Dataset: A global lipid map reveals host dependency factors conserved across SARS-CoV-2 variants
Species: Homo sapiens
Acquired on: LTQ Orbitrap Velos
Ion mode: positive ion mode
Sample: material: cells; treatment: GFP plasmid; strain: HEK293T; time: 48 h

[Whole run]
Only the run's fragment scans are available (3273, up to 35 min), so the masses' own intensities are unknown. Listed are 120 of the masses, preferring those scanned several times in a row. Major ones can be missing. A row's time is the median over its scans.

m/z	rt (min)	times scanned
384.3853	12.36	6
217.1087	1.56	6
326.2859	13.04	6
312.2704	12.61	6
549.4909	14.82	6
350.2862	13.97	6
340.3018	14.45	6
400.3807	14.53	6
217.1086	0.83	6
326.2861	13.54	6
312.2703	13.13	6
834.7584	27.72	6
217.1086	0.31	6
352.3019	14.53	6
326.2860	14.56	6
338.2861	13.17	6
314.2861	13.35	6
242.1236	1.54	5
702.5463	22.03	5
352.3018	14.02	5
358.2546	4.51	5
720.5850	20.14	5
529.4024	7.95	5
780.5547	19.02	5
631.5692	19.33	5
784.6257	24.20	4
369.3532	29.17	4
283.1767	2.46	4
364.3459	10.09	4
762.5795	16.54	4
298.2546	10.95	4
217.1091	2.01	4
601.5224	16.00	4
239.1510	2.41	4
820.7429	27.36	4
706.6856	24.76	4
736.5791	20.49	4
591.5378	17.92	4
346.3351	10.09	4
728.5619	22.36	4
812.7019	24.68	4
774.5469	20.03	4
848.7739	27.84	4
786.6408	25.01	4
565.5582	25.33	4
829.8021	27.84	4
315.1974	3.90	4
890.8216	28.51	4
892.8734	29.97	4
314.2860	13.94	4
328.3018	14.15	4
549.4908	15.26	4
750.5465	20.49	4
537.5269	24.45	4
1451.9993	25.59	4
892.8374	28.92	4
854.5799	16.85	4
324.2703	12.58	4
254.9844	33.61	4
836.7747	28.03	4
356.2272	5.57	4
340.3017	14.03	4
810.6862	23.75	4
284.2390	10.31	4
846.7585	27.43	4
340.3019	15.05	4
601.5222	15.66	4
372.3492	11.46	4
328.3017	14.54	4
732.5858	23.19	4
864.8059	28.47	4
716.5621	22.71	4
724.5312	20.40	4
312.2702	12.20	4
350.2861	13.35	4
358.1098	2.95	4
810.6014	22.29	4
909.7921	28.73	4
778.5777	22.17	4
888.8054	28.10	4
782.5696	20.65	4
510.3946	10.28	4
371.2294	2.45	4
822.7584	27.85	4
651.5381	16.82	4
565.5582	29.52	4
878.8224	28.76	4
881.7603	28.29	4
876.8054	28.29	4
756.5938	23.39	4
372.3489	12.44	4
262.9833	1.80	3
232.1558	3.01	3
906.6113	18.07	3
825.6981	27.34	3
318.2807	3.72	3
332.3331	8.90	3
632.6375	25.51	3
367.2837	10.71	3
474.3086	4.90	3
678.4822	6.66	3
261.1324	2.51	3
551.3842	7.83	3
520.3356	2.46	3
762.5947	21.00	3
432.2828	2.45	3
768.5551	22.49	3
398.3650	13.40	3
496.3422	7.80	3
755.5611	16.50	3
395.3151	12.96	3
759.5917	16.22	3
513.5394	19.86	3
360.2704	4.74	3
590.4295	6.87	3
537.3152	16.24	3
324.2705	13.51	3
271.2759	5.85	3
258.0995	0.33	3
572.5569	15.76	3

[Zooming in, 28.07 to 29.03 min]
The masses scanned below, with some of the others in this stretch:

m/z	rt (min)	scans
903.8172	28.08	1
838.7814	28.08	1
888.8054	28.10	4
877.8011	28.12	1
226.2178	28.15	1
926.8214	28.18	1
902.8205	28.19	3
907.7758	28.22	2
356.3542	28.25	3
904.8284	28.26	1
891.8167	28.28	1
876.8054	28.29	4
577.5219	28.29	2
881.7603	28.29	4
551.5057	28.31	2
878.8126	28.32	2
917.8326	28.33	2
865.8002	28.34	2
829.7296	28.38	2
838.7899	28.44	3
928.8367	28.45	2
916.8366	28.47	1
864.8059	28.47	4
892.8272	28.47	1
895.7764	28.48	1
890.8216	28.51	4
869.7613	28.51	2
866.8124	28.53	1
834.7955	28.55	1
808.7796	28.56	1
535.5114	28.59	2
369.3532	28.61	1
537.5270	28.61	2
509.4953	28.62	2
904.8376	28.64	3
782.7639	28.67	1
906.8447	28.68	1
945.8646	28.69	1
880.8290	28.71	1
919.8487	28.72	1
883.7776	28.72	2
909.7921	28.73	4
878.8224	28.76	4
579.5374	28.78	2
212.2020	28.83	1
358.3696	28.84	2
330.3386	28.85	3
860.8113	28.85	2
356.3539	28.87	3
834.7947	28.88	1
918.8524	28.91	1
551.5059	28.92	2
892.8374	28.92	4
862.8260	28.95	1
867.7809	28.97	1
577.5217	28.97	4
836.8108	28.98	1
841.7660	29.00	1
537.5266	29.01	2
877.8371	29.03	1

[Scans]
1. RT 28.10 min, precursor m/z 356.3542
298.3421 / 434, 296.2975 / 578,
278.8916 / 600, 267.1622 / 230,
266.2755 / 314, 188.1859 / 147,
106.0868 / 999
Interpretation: The ion is C22H46NO2+.

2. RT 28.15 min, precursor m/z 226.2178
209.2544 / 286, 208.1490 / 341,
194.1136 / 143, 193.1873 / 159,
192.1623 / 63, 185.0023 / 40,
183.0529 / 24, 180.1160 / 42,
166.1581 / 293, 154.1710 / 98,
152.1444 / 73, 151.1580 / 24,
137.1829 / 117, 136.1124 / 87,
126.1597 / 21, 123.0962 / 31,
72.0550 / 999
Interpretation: The ion is C14H28NO+. This scan alone may not settle the call. Much of the strong signal is not assigned to this ion.

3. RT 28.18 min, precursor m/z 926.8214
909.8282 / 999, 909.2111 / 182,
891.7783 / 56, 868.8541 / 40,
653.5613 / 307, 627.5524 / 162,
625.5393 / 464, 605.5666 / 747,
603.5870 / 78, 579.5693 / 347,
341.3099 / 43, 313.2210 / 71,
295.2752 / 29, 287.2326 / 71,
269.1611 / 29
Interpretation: Best ion formula, uncertain: C59H108NO6+. This scan alone may not settle the call.

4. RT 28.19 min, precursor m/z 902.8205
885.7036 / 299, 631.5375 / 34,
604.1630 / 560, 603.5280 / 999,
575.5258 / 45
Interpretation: The ion is C57H108NO6+.

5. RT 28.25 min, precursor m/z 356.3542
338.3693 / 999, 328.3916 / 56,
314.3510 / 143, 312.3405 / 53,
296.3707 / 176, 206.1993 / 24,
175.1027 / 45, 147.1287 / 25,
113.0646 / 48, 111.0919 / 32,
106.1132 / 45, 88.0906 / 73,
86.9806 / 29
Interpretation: Best ion formula, uncertain: C22H46NO2+. Much of the strong signal is not assigned to this ion.

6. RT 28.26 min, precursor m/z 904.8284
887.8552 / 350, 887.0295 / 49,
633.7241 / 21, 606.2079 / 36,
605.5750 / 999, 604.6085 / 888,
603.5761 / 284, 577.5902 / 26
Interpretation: The ion is C57H108NO6+. What was isolated is the M+2 isotope of that ion.

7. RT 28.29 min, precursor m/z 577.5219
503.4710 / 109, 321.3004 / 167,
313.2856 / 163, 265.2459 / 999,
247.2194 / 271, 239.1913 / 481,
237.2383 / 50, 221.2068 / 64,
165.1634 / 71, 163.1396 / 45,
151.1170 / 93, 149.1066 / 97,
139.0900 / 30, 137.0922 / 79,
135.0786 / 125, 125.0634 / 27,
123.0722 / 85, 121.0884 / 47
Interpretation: Best ion formula, uncertain: C37H69O4+. This scan alone may not settle the call. Much of the strong signal is not assigned to this ion.

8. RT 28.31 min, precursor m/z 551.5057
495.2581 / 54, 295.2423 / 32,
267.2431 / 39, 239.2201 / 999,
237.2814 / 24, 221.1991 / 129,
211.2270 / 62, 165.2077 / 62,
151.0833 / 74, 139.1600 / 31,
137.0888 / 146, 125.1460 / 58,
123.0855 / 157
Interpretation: The ion is C35H67O4+. This scan alone may not settle the call. Much of the strong signal is not assigned to this ion.

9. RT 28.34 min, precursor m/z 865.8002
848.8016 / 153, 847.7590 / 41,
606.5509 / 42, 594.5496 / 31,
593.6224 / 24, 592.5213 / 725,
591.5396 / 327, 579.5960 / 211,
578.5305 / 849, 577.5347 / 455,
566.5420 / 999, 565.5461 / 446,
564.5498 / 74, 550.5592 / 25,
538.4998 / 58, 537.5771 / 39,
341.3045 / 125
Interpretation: Best ion formula, uncertain: C53H105N2O6+. This scan alone may not settle the call. (p = 0.69).
Peak formulas, by exact mass:
- m/z 577.5347 C36H69N2O3+
- m/z 591.5396 C38H71O4+
- m/z 592.5213 C36H68N2O4+•
- m/z 606.5509 C38H72NO4+

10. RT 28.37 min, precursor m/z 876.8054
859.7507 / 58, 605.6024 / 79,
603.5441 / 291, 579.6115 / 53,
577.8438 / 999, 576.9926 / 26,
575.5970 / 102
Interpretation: Best ion formula, uncertain: C55H106NO6+. Much of the strong signal is not assigned to this ion.

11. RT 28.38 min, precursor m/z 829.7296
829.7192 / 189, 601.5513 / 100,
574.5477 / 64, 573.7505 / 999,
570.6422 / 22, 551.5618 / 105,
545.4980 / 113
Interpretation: The ion is C51H98NaO6+. This scan alone may not settle the call. Much of the strong signal is not assigned to this ion.

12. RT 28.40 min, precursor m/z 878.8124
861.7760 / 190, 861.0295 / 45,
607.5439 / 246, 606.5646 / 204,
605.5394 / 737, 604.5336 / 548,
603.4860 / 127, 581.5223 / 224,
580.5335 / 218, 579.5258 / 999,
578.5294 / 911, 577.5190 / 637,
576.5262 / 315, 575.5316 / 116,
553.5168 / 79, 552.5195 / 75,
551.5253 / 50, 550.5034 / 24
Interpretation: Best ion formula, uncertain: C55H106NO6+. What was isolated is the M+2 isotope of that ion. (p = 0.76)

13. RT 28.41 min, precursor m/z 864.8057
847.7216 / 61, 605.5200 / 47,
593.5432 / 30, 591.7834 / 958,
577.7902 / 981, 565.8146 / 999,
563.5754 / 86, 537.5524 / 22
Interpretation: The ion is C54H106NO6+. This scan alone may not settle the call. Much of the strong signal is not assigned to this ion.

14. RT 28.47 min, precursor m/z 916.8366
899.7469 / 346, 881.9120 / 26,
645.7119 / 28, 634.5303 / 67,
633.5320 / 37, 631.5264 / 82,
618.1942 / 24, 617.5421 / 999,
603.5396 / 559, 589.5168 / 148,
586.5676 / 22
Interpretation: The ion is C58H110NO6+. (p = 0.95).
Peak formulas, by exact mass:
- m/z 603.5396 C39H71O4+
- m/z 617.5421 C39H71NO4+•

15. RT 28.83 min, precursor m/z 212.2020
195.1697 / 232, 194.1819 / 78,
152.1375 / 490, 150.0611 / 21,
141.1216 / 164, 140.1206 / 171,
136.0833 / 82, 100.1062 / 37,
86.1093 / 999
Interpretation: Best ion formula, uncertain: C13H26NO+. (p = 0.81)

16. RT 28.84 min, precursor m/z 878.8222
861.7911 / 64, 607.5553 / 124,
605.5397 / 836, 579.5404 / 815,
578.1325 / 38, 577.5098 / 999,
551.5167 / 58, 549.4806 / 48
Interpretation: Best ion formula, uncertain: C55H108NO6+. This scan alone may not settle the call. (p = 0.79).
Peak formulas, by exact mass:
- m/z 577.5098 C36H67NO4+•
- m/z 605.5397 C38H71NO4+•

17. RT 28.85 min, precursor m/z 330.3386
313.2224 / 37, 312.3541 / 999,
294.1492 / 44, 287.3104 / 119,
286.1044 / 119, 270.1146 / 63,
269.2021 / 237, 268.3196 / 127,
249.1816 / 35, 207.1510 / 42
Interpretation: Best ion formula, uncertain: C20H44NO2+. Much of the strong signal is not assigned to this ion.

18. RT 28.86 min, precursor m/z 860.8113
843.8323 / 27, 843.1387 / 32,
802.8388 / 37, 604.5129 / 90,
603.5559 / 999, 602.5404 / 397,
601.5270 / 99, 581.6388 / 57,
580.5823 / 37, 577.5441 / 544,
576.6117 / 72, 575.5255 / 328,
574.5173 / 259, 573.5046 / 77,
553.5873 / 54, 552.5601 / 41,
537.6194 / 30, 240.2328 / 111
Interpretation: Best ion formula, uncertain: C55H106NO5+.

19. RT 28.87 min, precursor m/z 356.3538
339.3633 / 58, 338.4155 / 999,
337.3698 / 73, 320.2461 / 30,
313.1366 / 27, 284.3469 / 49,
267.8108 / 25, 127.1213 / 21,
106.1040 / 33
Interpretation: Best ion formula, uncertain: C22H46NO2+. Much of the strong signal is not assigned to this ion.

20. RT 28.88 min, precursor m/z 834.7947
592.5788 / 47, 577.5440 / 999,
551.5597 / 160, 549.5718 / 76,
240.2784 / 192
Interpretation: Best ion formula, uncertain: C53H104NO5+. This scan alone may not settle the call.

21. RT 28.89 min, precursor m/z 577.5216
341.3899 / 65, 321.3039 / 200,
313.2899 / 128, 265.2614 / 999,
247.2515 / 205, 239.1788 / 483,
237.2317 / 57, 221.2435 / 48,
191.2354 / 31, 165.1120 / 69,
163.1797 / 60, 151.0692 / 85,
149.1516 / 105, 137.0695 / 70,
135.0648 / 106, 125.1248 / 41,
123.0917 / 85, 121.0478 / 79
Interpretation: Best ion formula, uncertain: C37H69O4+. This scan alone may not settle the call. Much of the strong signal is not assigned to this ion.

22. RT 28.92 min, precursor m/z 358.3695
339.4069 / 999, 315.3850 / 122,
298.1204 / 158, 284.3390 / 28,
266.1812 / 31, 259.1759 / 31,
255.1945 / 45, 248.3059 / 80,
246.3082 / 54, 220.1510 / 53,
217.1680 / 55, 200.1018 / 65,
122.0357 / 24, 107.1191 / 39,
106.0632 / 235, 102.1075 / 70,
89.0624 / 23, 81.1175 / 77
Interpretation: Best ion formula, uncertain: C22H48NO2+.

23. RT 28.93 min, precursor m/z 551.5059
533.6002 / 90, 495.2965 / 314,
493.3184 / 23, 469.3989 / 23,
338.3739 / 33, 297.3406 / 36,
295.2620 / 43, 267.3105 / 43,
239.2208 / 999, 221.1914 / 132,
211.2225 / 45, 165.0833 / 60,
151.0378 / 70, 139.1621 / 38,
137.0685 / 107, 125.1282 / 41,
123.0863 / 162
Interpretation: The ion is C35H67O4+. This scan alone may not settle the call.

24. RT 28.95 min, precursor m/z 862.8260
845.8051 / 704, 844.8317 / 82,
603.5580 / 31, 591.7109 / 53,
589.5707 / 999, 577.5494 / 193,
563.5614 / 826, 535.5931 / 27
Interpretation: Best ion formula, uncertain: C55H108NO5+. This scan alone may not settle the call.

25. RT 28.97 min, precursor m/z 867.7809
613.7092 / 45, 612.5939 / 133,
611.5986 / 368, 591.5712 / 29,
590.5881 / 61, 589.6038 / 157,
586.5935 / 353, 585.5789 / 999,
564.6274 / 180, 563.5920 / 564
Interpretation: Best ion formula, uncertain: C55H104NaO5+. This ion alone may not settle the call.

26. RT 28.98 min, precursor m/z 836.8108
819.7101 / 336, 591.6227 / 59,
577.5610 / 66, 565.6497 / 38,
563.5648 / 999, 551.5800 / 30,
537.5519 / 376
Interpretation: The ion is C53H106NO5+. This scan alone may not settle the call.

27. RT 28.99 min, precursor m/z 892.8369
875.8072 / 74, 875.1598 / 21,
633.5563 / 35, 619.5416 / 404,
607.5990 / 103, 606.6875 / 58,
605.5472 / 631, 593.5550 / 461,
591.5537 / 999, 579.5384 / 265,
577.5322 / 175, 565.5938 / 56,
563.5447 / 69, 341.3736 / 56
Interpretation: The ion is C56H110NO6+.

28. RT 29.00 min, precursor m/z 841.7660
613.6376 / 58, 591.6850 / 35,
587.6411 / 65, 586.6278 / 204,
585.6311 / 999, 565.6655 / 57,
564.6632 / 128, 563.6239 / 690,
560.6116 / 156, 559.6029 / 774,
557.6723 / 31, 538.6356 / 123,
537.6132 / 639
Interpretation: Best ion formula, uncertain: C53H102NaO5+. This ion alone may not settle the call.

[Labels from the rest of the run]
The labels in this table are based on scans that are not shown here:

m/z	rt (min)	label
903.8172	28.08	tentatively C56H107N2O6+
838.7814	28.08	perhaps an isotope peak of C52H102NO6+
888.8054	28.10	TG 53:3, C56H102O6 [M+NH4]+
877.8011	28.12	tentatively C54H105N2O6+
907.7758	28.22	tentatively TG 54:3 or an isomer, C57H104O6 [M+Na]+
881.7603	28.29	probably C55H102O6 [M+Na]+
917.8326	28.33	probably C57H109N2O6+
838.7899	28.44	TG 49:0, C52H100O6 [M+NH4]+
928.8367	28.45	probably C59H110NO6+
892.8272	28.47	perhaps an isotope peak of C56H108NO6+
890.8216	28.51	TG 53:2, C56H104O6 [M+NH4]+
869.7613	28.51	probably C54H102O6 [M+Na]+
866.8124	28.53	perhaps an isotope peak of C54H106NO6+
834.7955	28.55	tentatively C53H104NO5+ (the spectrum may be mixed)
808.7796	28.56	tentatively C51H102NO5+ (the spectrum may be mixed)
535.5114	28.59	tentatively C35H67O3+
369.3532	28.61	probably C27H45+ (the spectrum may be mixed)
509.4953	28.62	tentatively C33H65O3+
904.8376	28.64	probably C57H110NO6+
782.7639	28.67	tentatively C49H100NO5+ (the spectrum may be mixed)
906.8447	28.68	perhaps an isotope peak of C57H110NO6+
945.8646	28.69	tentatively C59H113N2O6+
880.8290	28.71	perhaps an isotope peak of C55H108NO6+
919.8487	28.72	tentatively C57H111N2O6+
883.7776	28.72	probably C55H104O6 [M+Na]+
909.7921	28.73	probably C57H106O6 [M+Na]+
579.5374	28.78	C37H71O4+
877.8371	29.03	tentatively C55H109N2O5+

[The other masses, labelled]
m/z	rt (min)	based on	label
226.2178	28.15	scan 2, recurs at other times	probably C14H28NO+ (the spectrum may be mixed) (perhaps background, or a peak's tail)
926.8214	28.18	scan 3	tentatively C59H108NO6+
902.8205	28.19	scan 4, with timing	probably [M+NH4]+ of the molecule that gives 907.7758 (tentatively TG 54:3 or an isomer)
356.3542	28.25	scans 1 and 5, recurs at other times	probably C22H46NO2+ (perhaps background, or a peak's tail)
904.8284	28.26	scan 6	perhaps an isotope peak of C57H108NO6+
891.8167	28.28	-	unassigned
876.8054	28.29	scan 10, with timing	probably [M+NH4]+ of the molecule that gives 881.7603 (C55H102O6)
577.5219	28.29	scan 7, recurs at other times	tentatively C37H69O4+ (the spectrum may be mixed) (perhaps background, or a peak's tail)
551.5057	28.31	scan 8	probably C35H67O4+ (the spectrum may be mixed)
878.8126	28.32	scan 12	perhaps an isotope peak of C55H106NO6+
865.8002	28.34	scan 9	tentatively C53H105N2O6+
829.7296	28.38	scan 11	probably C51H98NaO6+ (the spectrum may be mixed)
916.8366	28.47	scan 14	C58H110NO6+
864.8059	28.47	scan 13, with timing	probably [M+NH4]+ of the molecule that gives 869.7613 (C54H102O6)
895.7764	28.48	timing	probably [M+Na]+ of the molecule that gives 890.8216 (TG 53:2)
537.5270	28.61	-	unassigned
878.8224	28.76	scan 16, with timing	probably [M+NH4]+ of the molecule that gives 883.7776 (C55H104O6)
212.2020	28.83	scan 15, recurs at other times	tentatively C13H26NO+ (perhaps background, or a peak's tail)
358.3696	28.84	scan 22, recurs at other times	tentatively C22H48NO2+ (perhaps background, or a peak's tail)
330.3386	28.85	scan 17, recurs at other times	tentatively C20H44NO2+ (the spectrum may be mixed) (perhaps background, or a peak's tail)
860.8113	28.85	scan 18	tentatively C55H106NO5+
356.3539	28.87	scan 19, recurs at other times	tentatively C22H46NO2+ (the spectrum may be mixed) (perhaps background, or a peak's tail)
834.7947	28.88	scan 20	tentatively C53H104NO5+
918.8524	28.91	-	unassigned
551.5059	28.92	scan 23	probably C35H67O4+
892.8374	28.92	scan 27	probably C56H110NO6+
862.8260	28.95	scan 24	tentatively C55H108NO5+
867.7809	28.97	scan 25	tentatively C55H104NaO5+
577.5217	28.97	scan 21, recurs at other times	tentatively C37H69O4+ (the spectrum may be mixed) (perhaps background, or a peak's tail)
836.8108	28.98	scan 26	probably C53H106NO5+
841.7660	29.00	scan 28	tentatively C53H102NaO5+
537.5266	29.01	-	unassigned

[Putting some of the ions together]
- At 28.22 min, 2 masses probably come from one molecule, tentatively TG 54:3 or an isomer (C57H104O6): 907.7758 [M+Na]+ and 902.8205 [M+NH4]+.
- At 28.29 min, 2 masses probably come from one molecule, C55H102O6: 881.7603 [M+Na]+ and 876.8054 [M+NH4]+.
- At 28.51 min, 2 masses probably come from one molecule, TG 53:2 (C56H104O6): 890.8216 [M+NH4]+ and 895.7764 [M+Na]+.
- At 28.51 min, 2 masses probably come from one molecule, C54H102O6: 869.7613 [M+Na]+ and 864.8059 [M+NH4]+.
- At 28.72 min, 2 masses probably come from one molecule, C55H104O6: 883.7776 [M+Na]+ and 878.8224 [M+NH4]+.